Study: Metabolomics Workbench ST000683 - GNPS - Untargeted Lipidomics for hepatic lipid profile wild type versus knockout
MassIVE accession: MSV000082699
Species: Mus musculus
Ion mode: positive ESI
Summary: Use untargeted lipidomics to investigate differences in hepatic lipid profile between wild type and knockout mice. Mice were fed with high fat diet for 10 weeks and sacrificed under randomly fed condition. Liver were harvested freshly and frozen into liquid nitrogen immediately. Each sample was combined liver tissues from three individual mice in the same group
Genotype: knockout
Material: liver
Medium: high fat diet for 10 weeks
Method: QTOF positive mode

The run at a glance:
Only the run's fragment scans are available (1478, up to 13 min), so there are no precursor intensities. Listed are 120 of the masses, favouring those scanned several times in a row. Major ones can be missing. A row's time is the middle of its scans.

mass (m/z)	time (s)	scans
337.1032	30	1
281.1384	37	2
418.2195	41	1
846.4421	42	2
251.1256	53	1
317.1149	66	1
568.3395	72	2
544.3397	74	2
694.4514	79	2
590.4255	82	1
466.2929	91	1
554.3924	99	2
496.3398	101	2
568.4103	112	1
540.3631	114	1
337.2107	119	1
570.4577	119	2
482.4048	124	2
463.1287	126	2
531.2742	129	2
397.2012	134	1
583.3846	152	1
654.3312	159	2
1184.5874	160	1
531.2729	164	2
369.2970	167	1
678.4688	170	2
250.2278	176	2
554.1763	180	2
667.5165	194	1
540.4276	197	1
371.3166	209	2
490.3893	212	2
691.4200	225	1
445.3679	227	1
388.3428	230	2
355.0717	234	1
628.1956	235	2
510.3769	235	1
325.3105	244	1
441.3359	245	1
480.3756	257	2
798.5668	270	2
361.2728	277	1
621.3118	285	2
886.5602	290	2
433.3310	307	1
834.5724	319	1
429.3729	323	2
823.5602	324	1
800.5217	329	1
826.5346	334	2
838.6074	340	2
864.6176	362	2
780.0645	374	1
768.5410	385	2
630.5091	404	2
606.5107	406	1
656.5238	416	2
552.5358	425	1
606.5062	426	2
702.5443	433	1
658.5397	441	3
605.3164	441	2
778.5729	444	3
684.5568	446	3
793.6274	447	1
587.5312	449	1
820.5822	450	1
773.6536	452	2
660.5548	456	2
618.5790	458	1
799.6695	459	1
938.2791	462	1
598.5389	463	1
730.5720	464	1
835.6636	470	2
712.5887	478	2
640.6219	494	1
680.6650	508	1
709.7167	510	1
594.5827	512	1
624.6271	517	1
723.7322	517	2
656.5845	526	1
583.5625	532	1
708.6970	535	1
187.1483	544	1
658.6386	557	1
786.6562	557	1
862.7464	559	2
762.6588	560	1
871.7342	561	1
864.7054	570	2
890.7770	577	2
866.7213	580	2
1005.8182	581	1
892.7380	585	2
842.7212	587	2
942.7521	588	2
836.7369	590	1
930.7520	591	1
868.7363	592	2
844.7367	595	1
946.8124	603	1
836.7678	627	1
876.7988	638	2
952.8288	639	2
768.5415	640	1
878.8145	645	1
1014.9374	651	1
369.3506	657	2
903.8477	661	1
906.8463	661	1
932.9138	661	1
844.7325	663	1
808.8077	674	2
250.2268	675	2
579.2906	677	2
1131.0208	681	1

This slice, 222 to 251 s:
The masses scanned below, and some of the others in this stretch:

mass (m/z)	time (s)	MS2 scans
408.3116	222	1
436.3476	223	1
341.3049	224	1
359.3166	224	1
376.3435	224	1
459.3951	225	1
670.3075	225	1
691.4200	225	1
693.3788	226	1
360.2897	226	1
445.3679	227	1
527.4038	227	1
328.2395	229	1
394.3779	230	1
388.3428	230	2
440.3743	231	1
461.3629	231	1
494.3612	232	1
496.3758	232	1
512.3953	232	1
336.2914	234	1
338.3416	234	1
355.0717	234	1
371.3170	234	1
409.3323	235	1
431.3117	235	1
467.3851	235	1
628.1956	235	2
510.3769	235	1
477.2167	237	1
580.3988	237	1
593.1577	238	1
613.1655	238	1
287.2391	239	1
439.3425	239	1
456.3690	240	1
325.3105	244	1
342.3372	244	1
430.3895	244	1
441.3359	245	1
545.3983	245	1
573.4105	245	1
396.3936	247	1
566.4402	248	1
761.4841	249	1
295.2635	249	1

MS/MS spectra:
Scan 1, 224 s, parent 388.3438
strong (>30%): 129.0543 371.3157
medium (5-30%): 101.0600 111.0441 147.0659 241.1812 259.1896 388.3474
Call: [M+NH4]+ of C22H42O4, probably Di(2-ethylhexyl) adipate, CCCCC(CC)COC(=O)CCCCC(=O)OCC(CC)CCCC.
Structure candidates for C22H42O4 [M+NH4]+, most likely first: Di(2-ethylhexyl) adipate, CCCCC(CC)COC(=O)CCCCC(=O)OCC(CC)CCCC 0.85; Dioctyl adipate, CCCCCCCCOC(=O)CCCCC(=O)OCCCCCCCC 0.07; not listed 0.08
Annotated peaks: m/z 101.0600 C5H9O2+; m/z 111.0441 C6H7O2+; m/z 129.0543 C6H9O3+; m/z 147.0659 C6H11O4+; m/z 259.1896 C14H27O4+ (*OC(=O)CCCCC(=O)OCC(CC)CCCC); m/z 371.3157 C22H43O4+ (NH3 lost)

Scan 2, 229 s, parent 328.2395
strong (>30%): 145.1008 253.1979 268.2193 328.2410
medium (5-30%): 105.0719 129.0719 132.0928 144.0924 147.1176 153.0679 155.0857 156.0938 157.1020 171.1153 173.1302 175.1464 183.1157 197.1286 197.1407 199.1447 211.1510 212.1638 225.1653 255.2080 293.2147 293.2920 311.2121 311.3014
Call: Mass differences fit NH3 to 311.2121, C2H4O2 to 268.2193. Low-mass fragments fit 157.1020 C12H13+, 155.0857 C12H11+, 147.1176 C11H15+, 145.1008 C11H13+. Formula: undetermined. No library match.

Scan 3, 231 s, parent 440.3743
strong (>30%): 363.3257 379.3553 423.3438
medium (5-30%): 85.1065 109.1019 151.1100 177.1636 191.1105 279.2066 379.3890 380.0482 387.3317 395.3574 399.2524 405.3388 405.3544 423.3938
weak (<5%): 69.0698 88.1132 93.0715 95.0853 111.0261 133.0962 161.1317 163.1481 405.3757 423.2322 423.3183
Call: Ion formula probably C26H50NO4+.
Annotated peaks: m/z 69.0698 C5H9+; m/z 95.0853 C7H11+; m/z 109.1019 C8H13+; m/z 161.1317 C12H17+; m/z 163.1481 C12H19+; m/z 177.1636 C13H21+; m/z 363.3257 C24H43O2+ (C2H7NO2 lost); m/z 379.3553 C25H47O2+ (CH3NO2 lost); m/z 405.3388 C26H45O3+ (H2O + NH3 lost); m/z 423.3438 C26H47O4+ (NH3 lost)

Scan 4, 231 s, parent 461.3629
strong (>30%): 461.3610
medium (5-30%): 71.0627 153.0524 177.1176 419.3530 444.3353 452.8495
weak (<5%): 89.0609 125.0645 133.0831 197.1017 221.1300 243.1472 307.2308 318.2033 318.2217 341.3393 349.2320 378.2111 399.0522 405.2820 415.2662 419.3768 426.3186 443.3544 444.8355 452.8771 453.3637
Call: Mass differences fit NH3 to 444.3353, H2O to 443.3544, C2H2O to 419.3530. Low-mass fragments fit 89.0609 C4H9O2+. Formula: undetermined. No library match.

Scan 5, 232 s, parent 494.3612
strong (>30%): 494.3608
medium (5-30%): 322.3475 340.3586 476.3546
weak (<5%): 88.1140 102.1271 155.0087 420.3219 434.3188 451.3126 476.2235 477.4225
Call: Likely the lipid LPE O-20:1 (C25H52NO6P, [M+H]+). This scan alone may not settle the call.
Annotated peaks: m/z 102.1271 C6H16N+; m/z 322.3475 C22H44N+; m/z 340.3586 C22H46NO+; m/z 420.3219 C22H47NO4P+ (C3H6O2 lost); m/z 494.3608 C25H53NO6P+ precursor

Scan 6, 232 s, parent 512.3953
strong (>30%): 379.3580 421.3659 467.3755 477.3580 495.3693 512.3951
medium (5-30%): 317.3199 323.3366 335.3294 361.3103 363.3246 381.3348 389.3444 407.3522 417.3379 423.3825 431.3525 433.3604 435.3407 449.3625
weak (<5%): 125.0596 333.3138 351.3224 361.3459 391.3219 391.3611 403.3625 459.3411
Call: Likely formula C29H50O6 ([M+NH4]+, ion C29H54NO6+).
Annotated peaks: m/z 125.0596 C7H9O2+; m/z 317.3199 C23H41+; m/z 333.3138 C23H41O+; m/z 335.3294 C23H43O+; m/z 361.3103 C24H41O2+; m/z 361.3459 C25H45O+; m/z 363.3246 C24H43O2+; m/z 379.3580 C25H47O2+; m/z 381.3348 C24H45O3+; m/z 389.3444 C26H45O2+; m/z 391.3219 C25H43O3+; m/z 407.3522 C26H47O3+; m/z 417.3379 C27H45O3+; m/z 421.3659 C27H49O3+ (C2H5NO3 lost); m/z 423.3825 C27H51O3+ (C2H3NO3 lost); m/z 431.3525 C28H47O3+; m/z 449.3625 C28H49O4+ (CH5NO2 lost); m/z 467.3755 C28H51O5+ (CH3NO lost); m/z 477.3580 C29H49O5+ (H2O + NH3 lost); m/z 495.3693 C29H51O6+ (NH3 lost); m/z 512.3951 C29H54NO6+ precursor

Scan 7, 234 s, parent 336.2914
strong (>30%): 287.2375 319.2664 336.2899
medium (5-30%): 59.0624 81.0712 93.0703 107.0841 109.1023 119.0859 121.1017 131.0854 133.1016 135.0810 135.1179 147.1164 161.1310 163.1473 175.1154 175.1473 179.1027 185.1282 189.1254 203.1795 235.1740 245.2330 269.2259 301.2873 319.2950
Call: Ion formula probably C21H38NO2+. This scan alone may not settle the call.

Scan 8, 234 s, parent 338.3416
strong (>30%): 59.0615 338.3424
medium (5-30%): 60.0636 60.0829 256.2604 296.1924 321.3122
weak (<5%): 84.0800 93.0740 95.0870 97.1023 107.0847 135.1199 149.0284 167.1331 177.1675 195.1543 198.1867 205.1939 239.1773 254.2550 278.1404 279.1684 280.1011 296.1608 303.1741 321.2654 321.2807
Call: Ion formula probably C22H44NO+. This scan alone may not settle the call.

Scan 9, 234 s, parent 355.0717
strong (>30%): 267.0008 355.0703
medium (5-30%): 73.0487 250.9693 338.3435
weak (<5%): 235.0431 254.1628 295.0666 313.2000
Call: Likely siloxane background ion.

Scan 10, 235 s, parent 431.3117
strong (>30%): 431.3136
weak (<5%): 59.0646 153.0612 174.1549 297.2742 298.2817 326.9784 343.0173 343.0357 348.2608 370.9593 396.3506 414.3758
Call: Ion formula probably C25H44NaO4+. This ion alone may not settle the call.

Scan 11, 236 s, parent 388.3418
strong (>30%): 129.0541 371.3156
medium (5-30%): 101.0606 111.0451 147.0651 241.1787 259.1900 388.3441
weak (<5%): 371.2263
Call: Composition C22H46NO4+; not identified further.
Annotated peaks: m/z 101.0606 C5H9O2+; m/z 111.0451 C6H7O2+; m/z 129.0541 C6H9O3+; m/z 147.0651 C6H11O4+; m/z 259.1900 C14H27O4+; m/z 371.3156 C22H43O4+ (NH3 lost); m/z 388.3441 C22H46NO4+ precursor

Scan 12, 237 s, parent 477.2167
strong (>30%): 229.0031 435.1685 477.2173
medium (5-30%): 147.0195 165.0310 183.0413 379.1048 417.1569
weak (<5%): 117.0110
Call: Ion formula probably C22H39O7P2+. Likely class: Benzene and substituted derivatives.
Annotated peaks: m/z 147.0195 C5H8O3P+; m/z 165.0310 C5H10O4P+; m/z 379.1048 C15H25O7P2+ (C7H14 lost); m/z 417.1569 C19H31O6P2+ (C3H8O lost); m/z 435.1685 C19H33O7P2+ (C3H6 lost); m/z 477.2173 C22H39O7P2+ precursor

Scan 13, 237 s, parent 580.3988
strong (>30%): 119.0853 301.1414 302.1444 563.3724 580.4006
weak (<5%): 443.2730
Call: Mass differences fit NH3 to 563.3724. Low-mass fragments fit 119.0853 C9H11+. Ranked ion formulas (unconfirmed): C29H59NO8P+ 0.25. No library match.

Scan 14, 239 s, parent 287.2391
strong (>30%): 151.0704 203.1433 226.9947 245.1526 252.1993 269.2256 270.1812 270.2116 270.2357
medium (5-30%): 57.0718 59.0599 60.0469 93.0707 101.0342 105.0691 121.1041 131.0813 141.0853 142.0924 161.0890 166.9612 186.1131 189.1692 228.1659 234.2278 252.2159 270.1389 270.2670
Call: Mass differences fit NH3 to 270.2116, C3H9N to 228.1659. Low-mass fragments fit 93.0707 C7H9+, 59.0599 C2H7N2+. Formula: undetermined. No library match.

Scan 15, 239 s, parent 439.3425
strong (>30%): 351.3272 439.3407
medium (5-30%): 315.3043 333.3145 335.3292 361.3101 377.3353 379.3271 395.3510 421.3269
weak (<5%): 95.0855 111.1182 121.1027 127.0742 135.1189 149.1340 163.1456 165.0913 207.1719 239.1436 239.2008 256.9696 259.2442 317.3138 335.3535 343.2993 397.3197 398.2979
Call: Likely formula C26H46O5 ([M+H]+, ion C26H47O5+). This scan alone may not settle the call.
Structure candidates for C26H46O5 [M+H]+, most likely first: CCCCCCCCCCCCCCCCCC=C1CC(CO)(COC(C)=O)OC1=O 0.37; not listed 0.63
Annotated peaks: m/z 95.0855 C7H11+; m/z 127.0742 C7H11O2+; m/z 165.0913 C10H13O2+; m/z 239.1436 C17H19O+; m/z 239.2008 C15H27O2+; m/z 315.3043 C23H39+; m/z 333.3145 C23H41O+; m/z 335.3292 C23H43O+; m/z 343.2993 C24H39O+; m/z 351.3272 C23H43O2+ (C3H4O3 lost); m/z 361.3101 C24H41O2+ (C2H6O3 lost); m/z 395.3510 C25H47O3+ (CO2 lost); m/z 439.3407 C26H47O5+ precursor

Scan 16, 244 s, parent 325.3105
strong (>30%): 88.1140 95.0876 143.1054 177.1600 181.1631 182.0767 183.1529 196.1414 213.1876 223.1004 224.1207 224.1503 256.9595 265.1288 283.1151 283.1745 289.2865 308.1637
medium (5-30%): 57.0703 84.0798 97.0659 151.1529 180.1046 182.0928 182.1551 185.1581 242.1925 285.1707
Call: Low-mass fragments fit 97.0659 C6H9O+, 84.0798 C5H10N+, 57.0703 C4H9+. Formula: undetermined. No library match.

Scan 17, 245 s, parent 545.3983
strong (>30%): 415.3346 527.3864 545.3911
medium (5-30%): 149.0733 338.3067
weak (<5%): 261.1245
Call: Mass differences fit H2O to 527.3864. Ranked ion formulas (unconfirmed): C29H57N2O5S+ 0.43. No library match.

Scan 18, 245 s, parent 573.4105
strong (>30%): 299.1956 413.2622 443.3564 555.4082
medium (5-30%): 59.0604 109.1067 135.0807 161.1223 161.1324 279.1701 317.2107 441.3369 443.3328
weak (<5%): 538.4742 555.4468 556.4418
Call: Low-mass fragments fit 161.1324 C12H17+, 59.0604 C2H7N2+. Formula: undetermined. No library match.

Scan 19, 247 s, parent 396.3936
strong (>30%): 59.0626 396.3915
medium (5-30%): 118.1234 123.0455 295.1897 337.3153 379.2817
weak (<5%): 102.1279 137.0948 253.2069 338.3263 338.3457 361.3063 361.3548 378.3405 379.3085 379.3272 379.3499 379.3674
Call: Low-mass fragments fit 118.1234 C6H16NO+, 102.1279 C6H16N+. Formula: undetermined. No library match.

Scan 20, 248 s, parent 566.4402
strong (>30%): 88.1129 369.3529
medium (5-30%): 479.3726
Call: Ion formula probably C33H60NO6+. Likely class: Steroids and steroid derivatives.
Annotated peaks: m/z 369.3529 C27H45+; m/z 479.3726 C29H51O5+ (C4H9NO lost)

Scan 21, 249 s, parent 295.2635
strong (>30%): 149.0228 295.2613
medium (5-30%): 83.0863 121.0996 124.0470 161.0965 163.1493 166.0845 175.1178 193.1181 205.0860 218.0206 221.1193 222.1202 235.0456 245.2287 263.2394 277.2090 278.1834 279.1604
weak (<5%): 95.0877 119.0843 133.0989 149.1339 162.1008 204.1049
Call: Ion formula probably C19H35O2+. This scan alone may not settle the call.

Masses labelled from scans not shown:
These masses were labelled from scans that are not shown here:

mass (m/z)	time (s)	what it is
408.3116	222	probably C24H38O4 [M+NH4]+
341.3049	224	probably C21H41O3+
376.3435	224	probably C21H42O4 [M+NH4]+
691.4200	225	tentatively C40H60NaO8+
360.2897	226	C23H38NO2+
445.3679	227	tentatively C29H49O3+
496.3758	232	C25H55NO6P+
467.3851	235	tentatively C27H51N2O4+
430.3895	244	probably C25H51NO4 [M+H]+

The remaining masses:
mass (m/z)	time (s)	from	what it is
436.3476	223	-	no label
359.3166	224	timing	probably [M+H]+ of the molecule that gives 376.3435 (C21H42O4)
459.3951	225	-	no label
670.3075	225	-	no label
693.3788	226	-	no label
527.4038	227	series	likely an ethoxylated polymer, one of a series with steps of C2H4O
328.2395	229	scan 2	no label
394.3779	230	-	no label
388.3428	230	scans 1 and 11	likely Di(2-ethylhexyl) adipate, C22H42O4 [M+NH4]+, usually a lab contaminant
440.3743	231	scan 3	tentatively C26H50NO4+
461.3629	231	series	likely an ethoxylated polymer, one of a series with steps of C2H4O
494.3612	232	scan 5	likely LPE O-20:1, C25H52NO6P [M+H]+
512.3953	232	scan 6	probably C29H50O6 [M+NH4]+
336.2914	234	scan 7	tentatively C21H38NO2+
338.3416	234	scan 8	tentatively C22H44NO+
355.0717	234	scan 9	probably a siloxane background ion
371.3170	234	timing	probably [M+H]+ of the molecule that gives 388.3428 (likely Di(2-ethylhexyl) adipate), usually a lab contaminant
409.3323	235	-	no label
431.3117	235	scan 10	tentatively C25H44NaO4+
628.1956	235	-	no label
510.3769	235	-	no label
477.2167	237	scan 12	tentatively C22H39O7P2+
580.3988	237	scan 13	no label
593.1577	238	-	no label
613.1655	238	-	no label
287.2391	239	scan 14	no label
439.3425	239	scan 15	probably C26H46O5 [M+H]+
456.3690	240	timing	probably [M+NH4]+ of the molecule that gives 439.3425 (C26H46O5)
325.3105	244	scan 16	no label
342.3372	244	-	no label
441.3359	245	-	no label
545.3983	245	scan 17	no label
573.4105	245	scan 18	no label
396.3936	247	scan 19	no label
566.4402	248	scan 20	tentatively C33H60NO6+
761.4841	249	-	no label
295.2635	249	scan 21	tentatively C19H35O2+

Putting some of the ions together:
- At 224 s, 2 masses probably come from one molecule, C21H42O4: 376.3435 [M+NH4]+ and 359.3166 [M+H]+.
- At 230 s, 2 masses probably come from one molecule, likely Di(2-ethylhexyl) adipate (C22H42O4), usually a lab contaminant: 388.3428 [M+NH4]+ and 371.3170 [M+H]+.
- At 239 s, 2 masses probably come from one molecule, C26H46O5: 439.3425 [M+H]+ and 456.3690 [M+NH4]+.